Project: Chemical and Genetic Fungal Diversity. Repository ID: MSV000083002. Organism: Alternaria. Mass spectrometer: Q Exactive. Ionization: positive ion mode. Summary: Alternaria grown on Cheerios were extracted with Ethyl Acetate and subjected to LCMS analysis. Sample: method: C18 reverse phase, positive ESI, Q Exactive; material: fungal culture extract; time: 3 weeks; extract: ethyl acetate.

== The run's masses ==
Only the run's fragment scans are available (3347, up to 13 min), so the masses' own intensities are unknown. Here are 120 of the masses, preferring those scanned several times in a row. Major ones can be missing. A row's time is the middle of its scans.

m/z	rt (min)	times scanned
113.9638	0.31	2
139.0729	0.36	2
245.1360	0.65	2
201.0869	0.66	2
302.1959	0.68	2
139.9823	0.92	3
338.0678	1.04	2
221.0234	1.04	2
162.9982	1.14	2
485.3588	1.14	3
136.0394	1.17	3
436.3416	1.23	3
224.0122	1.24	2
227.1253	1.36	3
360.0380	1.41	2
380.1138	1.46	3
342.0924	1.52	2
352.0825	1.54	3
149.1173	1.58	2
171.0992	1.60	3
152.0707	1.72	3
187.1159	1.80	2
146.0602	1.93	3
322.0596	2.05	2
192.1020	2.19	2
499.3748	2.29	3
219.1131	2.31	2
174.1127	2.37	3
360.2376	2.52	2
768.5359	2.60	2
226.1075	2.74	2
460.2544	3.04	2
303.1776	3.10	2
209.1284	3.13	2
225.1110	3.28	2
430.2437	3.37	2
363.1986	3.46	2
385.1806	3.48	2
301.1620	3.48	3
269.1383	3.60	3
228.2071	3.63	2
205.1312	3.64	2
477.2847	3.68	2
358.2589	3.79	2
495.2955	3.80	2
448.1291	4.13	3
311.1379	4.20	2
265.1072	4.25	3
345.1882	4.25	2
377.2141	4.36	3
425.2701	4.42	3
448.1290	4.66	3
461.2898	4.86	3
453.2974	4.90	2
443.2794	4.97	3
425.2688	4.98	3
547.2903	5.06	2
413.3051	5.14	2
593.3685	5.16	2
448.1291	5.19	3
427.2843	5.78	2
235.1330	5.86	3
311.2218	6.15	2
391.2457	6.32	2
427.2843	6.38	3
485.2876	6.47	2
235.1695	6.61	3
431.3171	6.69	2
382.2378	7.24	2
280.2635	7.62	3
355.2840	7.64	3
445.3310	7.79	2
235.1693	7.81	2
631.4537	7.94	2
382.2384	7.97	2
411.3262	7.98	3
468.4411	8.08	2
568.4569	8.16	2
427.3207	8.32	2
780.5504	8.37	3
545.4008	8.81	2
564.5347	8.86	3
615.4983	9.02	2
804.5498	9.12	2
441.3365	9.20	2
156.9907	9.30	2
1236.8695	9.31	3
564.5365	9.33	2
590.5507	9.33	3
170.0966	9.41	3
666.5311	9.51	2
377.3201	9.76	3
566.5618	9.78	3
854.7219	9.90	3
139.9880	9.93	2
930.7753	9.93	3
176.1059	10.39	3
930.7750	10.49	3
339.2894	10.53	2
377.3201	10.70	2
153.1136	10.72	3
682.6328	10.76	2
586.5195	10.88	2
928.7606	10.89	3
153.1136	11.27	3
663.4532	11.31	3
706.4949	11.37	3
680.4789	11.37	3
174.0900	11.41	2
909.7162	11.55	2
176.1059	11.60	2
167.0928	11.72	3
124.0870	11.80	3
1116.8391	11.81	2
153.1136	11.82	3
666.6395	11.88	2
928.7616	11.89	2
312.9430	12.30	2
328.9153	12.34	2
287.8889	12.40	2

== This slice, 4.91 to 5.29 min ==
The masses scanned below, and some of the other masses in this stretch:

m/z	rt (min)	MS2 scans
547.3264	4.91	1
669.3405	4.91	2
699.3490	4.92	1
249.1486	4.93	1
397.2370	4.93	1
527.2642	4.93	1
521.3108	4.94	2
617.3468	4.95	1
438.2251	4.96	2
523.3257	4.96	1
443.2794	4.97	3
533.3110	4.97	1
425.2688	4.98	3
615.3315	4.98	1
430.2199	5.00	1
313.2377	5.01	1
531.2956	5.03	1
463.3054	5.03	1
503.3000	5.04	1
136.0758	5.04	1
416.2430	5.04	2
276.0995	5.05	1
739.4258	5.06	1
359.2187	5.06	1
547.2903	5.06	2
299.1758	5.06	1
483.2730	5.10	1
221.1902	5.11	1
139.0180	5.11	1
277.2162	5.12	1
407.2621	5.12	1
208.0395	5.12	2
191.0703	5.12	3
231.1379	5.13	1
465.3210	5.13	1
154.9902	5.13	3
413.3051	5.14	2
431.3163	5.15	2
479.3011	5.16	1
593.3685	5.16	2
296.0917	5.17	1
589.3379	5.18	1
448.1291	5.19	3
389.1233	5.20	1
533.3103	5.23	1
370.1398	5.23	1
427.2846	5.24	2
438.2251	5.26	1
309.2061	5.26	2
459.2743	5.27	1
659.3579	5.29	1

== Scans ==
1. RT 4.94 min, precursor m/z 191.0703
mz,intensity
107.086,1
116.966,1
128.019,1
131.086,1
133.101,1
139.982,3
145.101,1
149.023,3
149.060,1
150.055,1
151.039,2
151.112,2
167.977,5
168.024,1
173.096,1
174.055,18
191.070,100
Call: Composition C11H11O3+; not identified further. This scan alone may not settle the call.

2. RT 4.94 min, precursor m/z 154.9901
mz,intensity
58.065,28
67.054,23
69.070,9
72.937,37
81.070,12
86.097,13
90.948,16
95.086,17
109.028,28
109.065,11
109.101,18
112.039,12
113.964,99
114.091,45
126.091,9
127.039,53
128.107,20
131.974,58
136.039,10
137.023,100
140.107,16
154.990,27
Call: Likely iron adduct ion: FeC4H7N2O+.

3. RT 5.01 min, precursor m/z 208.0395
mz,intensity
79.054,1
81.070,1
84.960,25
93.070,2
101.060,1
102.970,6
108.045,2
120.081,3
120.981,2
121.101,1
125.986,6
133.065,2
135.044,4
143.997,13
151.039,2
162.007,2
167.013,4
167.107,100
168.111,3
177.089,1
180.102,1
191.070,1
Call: Likely calcium adduct ion: CaC7H10N3O2+.

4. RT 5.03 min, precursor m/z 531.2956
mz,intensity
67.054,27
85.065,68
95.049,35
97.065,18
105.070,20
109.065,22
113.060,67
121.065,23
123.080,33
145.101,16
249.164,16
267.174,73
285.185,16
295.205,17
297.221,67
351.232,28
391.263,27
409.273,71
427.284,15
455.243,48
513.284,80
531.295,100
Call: Composition C30H43O8+; not identified further.
Peak assignments: 531.295: precursor | 513.284: C30H41O7+ (H2O lost) | 455.243: C27H35O6+ (C3H8O2 lost) | 427.284: C27H39O4+ | 409.273: C27H37O3+ | 391.263: C27H35O2+ | 351.232: C24H31O2+ | 297.221: C21H29O+ | 295.205: C21H27O+ | 285.185: C19H25O2+ | 267.174: C19H23O+ | 249.164: C19H21+ | 145.101: C11H13+ | 123.080: C8H11O+ | 121.065: C8H9O+ | 113.060: C6H9O2+ | 109.065: C7H9O+ | 105.070: C8H9+ | 97.065: C6H9O+ | 95.049: C6H7O+ | 85.065: C5H9O+ | 67.054: C5H7+

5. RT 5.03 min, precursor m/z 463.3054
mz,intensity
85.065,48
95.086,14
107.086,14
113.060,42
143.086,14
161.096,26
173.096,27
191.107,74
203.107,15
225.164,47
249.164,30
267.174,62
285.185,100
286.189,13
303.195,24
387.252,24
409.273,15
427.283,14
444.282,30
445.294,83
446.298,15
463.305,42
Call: Composition C27H43O6+; not identified further. Likely class: Steroids and steroid derivatives.
Peak assignments: 463.305: precursor | 445.294: C27H41O5+ (H2O lost) | 409.273: C27H37O3+ (3 H2O lost) | 387.252: C24H35O4+ (C3H8O2 lost) | 303.195: C19H27O3+ | 285.185: C19H25O2+ | 249.164: C19H21+ | 225.164: C17H21+ | 203.107: C13H15O2+ | 191.107: C12H15O2+ | 173.096: C12H13O+ | 161.096: C11H13O+ | 143.086: C11H11+ | 113.060: C6H9O2+ | 107.086: C8H11+ | 95.086: C7H11+ | 85.065: C5H9O+

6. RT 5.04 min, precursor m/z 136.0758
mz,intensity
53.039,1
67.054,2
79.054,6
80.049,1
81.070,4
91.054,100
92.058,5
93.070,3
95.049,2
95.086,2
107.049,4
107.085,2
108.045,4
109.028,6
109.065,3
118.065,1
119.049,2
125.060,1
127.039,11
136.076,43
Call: Composition C8H10NO+; not identified further.
Peak assignments: 136.076: precursor | 91.054: C7H7+ (CH3NO lost) | 79.054: C6H7+ (C2H3NO lost)

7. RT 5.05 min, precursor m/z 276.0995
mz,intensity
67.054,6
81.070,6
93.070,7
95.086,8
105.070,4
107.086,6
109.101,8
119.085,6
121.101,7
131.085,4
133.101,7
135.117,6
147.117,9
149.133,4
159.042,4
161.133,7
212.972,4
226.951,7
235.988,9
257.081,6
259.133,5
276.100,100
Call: Tentative composition C16H15NNaO2+. This ion alone may not settle the call.

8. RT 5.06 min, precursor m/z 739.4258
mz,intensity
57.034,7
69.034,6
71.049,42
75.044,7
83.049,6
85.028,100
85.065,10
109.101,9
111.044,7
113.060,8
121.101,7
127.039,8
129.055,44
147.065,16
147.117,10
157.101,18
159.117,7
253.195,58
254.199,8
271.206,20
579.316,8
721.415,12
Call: [M+H]+ of C39H62O13; a weak lead is CC1OC(OC2C(OC3CCC4(C)C(=CCC5C4CCC4(C)C5CC5OC6(CCC(CO)CO6)C(C)C54)C3)OC(CO)C(O)C2O)C(O)C(O)C1O or something close to it. Likely class: Steroids and steroid derivatives.
Peak assignments: 721.415: C39H61O12+ (H2O lost) | 579.316: C31H47O10+ | 271.206: C19H27O+ | 253.195: C19H25+ | 159.117: C12H15+ | 157.101: C12H13+ | 147.117: C11H15+ | 147.065: C6H11O4+ | 129.055: C6H9O3+ | 127.039: C6H7O3+ | 113.060: C6H9O2+ | 111.044: C6H7O2+ | 109.101: C8H13+ | 85.065: C5H9O+ | 85.028: C4H5O2+ | 83.049: C5H7O+ | 75.044: C3H7O2+ | 71.049: C4H7O+ | 69.034: C4H5O+ | 57.034: C3H5O+

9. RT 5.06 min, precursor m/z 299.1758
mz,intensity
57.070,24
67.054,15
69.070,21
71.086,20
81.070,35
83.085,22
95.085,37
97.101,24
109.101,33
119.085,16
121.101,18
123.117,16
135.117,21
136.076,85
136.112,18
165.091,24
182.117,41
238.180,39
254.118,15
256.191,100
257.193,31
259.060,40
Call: Neutral losses: C2H7N to 254.118. Small ions: 136.112 C9H14N+, 136.076 C8H10NO+, 135.117 C10H15+, 123.117 C9H15+, 119.085 C9H11+, 109.101 C8H13+, 97.101 C7H13+, 95.085 C7H11+, 83.085 C6H11+, 81.070 C6H9+, 71.086 C5H11+, 69.070 C5H9+, 67.054 C5H7+, 57.070 C4H9+.

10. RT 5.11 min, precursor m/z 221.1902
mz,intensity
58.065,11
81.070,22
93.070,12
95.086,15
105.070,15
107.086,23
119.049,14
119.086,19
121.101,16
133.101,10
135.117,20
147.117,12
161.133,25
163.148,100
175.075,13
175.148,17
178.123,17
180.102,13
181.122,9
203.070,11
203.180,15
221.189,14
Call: Composition C15H25O+; not identified further.
Peak assignments: 221.189: precursor | 203.180: C15H23+ (H2O lost) | 175.148: C13H19+ (C2H6O lost) | 163.148: C12H19+ (C3H6O lost) | 161.133: C12H17+ (C3H8O lost) | 147.117: C11H15+ (C4H10O lost) | 135.117: C10H15+ (C5H10O lost) | 133.101: C10H13+ (C5H12O lost) | 119.086: C9H11+ | 107.086: C8H11+ | 105.070: C8H9+ | 95.086: C7H11+ | 93.070: C7H9+ | 81.070: C6H9+

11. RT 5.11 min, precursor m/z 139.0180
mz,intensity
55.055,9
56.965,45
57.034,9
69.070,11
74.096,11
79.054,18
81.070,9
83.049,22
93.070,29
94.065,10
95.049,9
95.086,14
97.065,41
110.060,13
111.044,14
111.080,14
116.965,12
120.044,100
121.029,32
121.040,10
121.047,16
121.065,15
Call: Likely calcium adduct ion: CaC4H7N2O+. This scan alone may not settle the call.

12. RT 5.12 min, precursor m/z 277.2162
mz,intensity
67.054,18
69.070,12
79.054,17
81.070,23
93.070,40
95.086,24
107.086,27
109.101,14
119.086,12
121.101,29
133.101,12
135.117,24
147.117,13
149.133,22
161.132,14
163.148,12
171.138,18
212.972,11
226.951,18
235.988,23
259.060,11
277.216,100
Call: Composition C18H29O2+; not identified further.
Peak assignments: 277.216: precursor | 171.138: C10H19O2+ | 163.148: C12H19+ | 161.132: C12H17+ | 149.133: C11H17+ | 147.117: C11H15+ | 135.117: C10H15+ | 133.101: C10H13+ | 119.086: C9H11+ | 109.101: C8H13+ | 107.086: C8H11+ | 95.086: C7H11+ | 93.070: C7H9+ | 81.070: C6H9+ | 79.054: C6H7+ | 69.070: C5H9+ | 67.054: C5H7+

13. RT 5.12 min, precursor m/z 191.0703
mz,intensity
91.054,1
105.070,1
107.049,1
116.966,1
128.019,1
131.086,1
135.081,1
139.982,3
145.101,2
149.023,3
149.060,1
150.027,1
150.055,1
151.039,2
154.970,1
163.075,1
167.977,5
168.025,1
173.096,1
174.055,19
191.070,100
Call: Tentative composition C11H11O3+. This scan alone may not settle the call.

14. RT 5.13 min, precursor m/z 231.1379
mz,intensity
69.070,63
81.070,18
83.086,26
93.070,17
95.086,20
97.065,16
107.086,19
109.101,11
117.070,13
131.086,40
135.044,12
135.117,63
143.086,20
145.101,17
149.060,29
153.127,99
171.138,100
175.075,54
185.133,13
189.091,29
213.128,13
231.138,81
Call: Composition C15H19O2+; not identified further.
Peak assignments: 231.138: precursor | 213.128: C15H17O+ (H2O lost) | 189.091: C12H13O2+ (C3H6 lost) | 185.133: C14H17+ (CH2O2 lost) | 175.075: C11H11O2+ (C4H8 lost) | 149.060: C9H9O2+ (C6H10 lost) | 145.101: C11H13+ (C4H6O2 lost) | 143.086: C11H11+ (C4H8O2 lost) | 135.117: C10H15+ (C5H4O2 lost) | 135.044: C8H7O2+ (C7H12 lost) | 131.086: C10H11+ | 117.070: C9H9+ | 109.101: C8H13+ | 107.086: C8H11+ | 97.065: C6H9O+ | 95.086: C7H11+ | 93.070: C7H9+ | 83.086: C6H11+ | 81.070: C6H9+ | 69.070: C5H9+

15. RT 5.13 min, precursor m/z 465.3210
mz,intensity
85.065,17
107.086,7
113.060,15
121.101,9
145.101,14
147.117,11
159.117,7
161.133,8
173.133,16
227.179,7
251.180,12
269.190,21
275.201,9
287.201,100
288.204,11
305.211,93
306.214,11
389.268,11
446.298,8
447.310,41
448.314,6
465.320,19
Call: Composition C27H45O6+; not identified further. Likely class: Steroids and steroid derivatives.
Peak assignments: 465.320: precursor | 447.310: C27H43O5+ (H2O lost) | 389.268: C24H37O4+ (C3H8O2 lost) | 305.211: C19H29O3+ | 287.201: C19H27O2+ | 275.201: C18H27O2+ | 251.180: C19H23+ | 227.179: C17H23+ | 173.133: C13H17+ | 161.133: C12H17+ | 159.117: C12H15+ | 147.117: C11H15+ | 145.101: C11H13+ | 113.060: C6H9O2+ | 107.086: C8H11+ | 85.065: C5H9O+

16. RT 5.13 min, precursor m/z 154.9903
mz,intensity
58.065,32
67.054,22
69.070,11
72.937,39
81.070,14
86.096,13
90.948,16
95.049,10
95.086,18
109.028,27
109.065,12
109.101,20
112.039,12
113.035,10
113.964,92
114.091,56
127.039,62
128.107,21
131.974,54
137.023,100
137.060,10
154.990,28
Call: Likely iron adduct ion: FeC4H7N2O+. This scan alone may not settle the call.

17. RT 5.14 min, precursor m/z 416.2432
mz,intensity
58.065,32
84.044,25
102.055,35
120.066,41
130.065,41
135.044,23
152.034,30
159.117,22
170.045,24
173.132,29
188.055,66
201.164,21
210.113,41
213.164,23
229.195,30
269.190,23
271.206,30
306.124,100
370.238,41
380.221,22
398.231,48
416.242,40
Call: Likely formula C24H33NO5 ([M+H]+, ion C24H34NO5+).
Peak assignments: 416.242: precursor | 380.221: C24H30NO3+ (2 H2O lost) | 370.238: C23H32NO3+ (CH2O2 lost) | 271.206: C19H27O+ | 269.190: C19H25O+ | 229.195: C17H25+ | 213.164: C16H21+ | 210.113: C11H16NO3+ | 201.164: C15H21+ | 188.055: C7H10NO5+ | 173.132: C13H17+ | 170.045: C7H8NO4+ | 159.117: C12H15+ | 152.034: C7H6NO3+ | 135.044: C8H7O2+ | 130.065: C9H8N+ | 120.066: C4H10NO3+ | 102.055: C4H8NO2+ | 84.044: C4H6NO+ | 58.065: C3H8N+

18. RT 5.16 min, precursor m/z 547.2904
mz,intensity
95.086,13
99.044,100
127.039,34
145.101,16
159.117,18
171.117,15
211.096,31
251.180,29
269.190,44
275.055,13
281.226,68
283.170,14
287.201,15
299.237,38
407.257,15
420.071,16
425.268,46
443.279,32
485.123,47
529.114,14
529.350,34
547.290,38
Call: Tentative composition C30H43O9+. This scan alone may not settle the call.
Peak assignments: 547.290: precursor | 443.279: C27H39O5+ | 425.268: C27H37O4+ | 407.257: C27H35O3+ | 299.237: C21H31O+ | 287.201: C19H27O2+ | 283.170: C19H23O2+ | 281.226: C21H29+ | 275.055: C14H11O6+ | 269.190: C19H25O+ | 251.180: C19H23+ | 211.096: C11H15O4+ | 171.117: C13H15+ | 159.117: C12H15+ | 145.101: C11H13+ | 127.039: C6H7O3+ | 99.044: C5H7O2+ | 95.086: C7H11+

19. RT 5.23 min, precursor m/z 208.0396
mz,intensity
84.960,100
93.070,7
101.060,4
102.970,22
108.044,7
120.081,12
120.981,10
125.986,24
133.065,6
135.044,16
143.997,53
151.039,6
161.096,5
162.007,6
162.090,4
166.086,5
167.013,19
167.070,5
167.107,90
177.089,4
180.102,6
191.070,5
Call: Likely calcium adduct ion: CaC7H10N3O2+.

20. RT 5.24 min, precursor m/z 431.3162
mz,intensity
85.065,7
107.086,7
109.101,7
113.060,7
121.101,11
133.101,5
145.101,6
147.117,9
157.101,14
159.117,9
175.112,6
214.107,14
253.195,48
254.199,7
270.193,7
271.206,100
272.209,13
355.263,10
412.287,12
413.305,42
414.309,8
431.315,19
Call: Likely formula C27H42O4 ([M+H]+, ion C27H43O4+). Likely class: Steroids and steroid derivatives.
Peak assignments: 431.315: precursor | 413.305: C27H41O3+ (H2O lost) | 355.263: C24H35O2+ (C3H8O2 lost) | 271.206: C19H27O+ | 253.195: C19H25+ | 175.112: C12H15O+ | 159.117: C12H15+ | 157.101: C12H13+ | 147.117: C11H15+ | 145.101: C11H13+ | 133.101: C10H13+ | 113.060: C6H9O2+ | 109.101: C8H13+ | 107.086: C8H11+ | 85.065: C5H9O+

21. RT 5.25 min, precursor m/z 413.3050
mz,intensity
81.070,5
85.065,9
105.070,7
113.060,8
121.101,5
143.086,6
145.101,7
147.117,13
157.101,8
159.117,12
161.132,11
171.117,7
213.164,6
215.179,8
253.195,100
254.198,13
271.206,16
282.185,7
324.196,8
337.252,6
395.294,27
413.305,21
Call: Appears at about the same time as scan 20, and together they fit one molecule, C27H42O4, as [M+H]+ there and [M+H-H2O]+ here. So this ion is probably C27H41O3+.
Peak assignments: 413.305: precursor | 395.294: C27H39O2+ (H2O lost) | 271.206: C19H27O+ | 253.195: C19H25+ | 215.179: C16H23+ | 213.164: C16H21+ | 171.117: C13H15+ | 161.132: C12H17+ | 159.117: C12H15+ | 157.101: C12H13+ | 147.117: C11H15+ | 145.101: C11H13+ | 143.086: C11H11+ | 105.070: C8H9+ | 81.070: C6H9+

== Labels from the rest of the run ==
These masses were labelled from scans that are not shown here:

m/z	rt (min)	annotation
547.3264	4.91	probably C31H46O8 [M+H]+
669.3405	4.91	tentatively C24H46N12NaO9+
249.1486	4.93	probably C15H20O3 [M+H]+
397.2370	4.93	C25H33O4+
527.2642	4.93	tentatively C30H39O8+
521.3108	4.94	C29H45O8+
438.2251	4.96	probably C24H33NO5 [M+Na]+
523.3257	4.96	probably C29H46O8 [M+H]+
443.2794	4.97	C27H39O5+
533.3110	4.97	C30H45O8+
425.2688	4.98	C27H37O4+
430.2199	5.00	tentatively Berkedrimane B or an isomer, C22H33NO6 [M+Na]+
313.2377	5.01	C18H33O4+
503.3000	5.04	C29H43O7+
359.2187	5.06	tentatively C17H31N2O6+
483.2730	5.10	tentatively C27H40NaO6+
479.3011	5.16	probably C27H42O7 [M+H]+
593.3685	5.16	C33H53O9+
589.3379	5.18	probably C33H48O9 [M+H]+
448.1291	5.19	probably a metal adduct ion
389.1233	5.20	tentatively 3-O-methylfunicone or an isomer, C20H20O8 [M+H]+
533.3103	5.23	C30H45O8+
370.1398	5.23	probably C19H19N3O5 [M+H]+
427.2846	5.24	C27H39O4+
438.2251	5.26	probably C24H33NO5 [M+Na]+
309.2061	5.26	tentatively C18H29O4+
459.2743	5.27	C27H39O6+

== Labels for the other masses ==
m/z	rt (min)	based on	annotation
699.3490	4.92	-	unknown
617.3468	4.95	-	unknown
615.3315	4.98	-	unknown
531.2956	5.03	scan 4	C30H43O8+
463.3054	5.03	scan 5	C27H43O6+
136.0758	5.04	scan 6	C8H10NO+
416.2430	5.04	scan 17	probably C24H33NO5 [M+H]+
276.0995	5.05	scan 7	tentatively C16H15NNaO2+
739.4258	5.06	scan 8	tentatively CC1OC(OC2C(OC3CCC4(C)C(=CCC5C4CCC4(C)C5CC5OC6(CCC(CO)CO6)C(C)C54)C3)OC(CO)C(O)C2O)C(O)C(O)C1O or an isomer, C39H62O13 [M+H]+
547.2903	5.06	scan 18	tentatively C30H43O9+
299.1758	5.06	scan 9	unknown
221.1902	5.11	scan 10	C15H25O+
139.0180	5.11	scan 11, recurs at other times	probably a calcium adduct ion (perhaps background, or a peak's tail)
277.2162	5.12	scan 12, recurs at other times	C18H29O2+ (perhaps background, or a peak's tail)
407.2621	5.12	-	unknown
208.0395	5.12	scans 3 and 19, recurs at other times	probably a calcium adduct ion (perhaps background, or a peak's tail)
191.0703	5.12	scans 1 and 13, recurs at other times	probably C11H11O3+ (perhaps background, or a peak's tail)
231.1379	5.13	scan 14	C15H19O2+
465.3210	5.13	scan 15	C27H45O6+
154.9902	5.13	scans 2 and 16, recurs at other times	probably an iron adduct ion (perhaps background, or a peak's tail)
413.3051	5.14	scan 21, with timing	probably [M+H-H2O]+ of the molecule that gives 431.3163 (C27H42O4)
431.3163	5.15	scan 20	probably C27H42O4 [M+H]+
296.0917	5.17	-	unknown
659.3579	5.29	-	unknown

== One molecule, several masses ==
- At 5.15 min, 2 masses probably come from one molecule, C27H42O4: 431.3163 [M+H]+ and 413.3051 [M+H-H2O]+.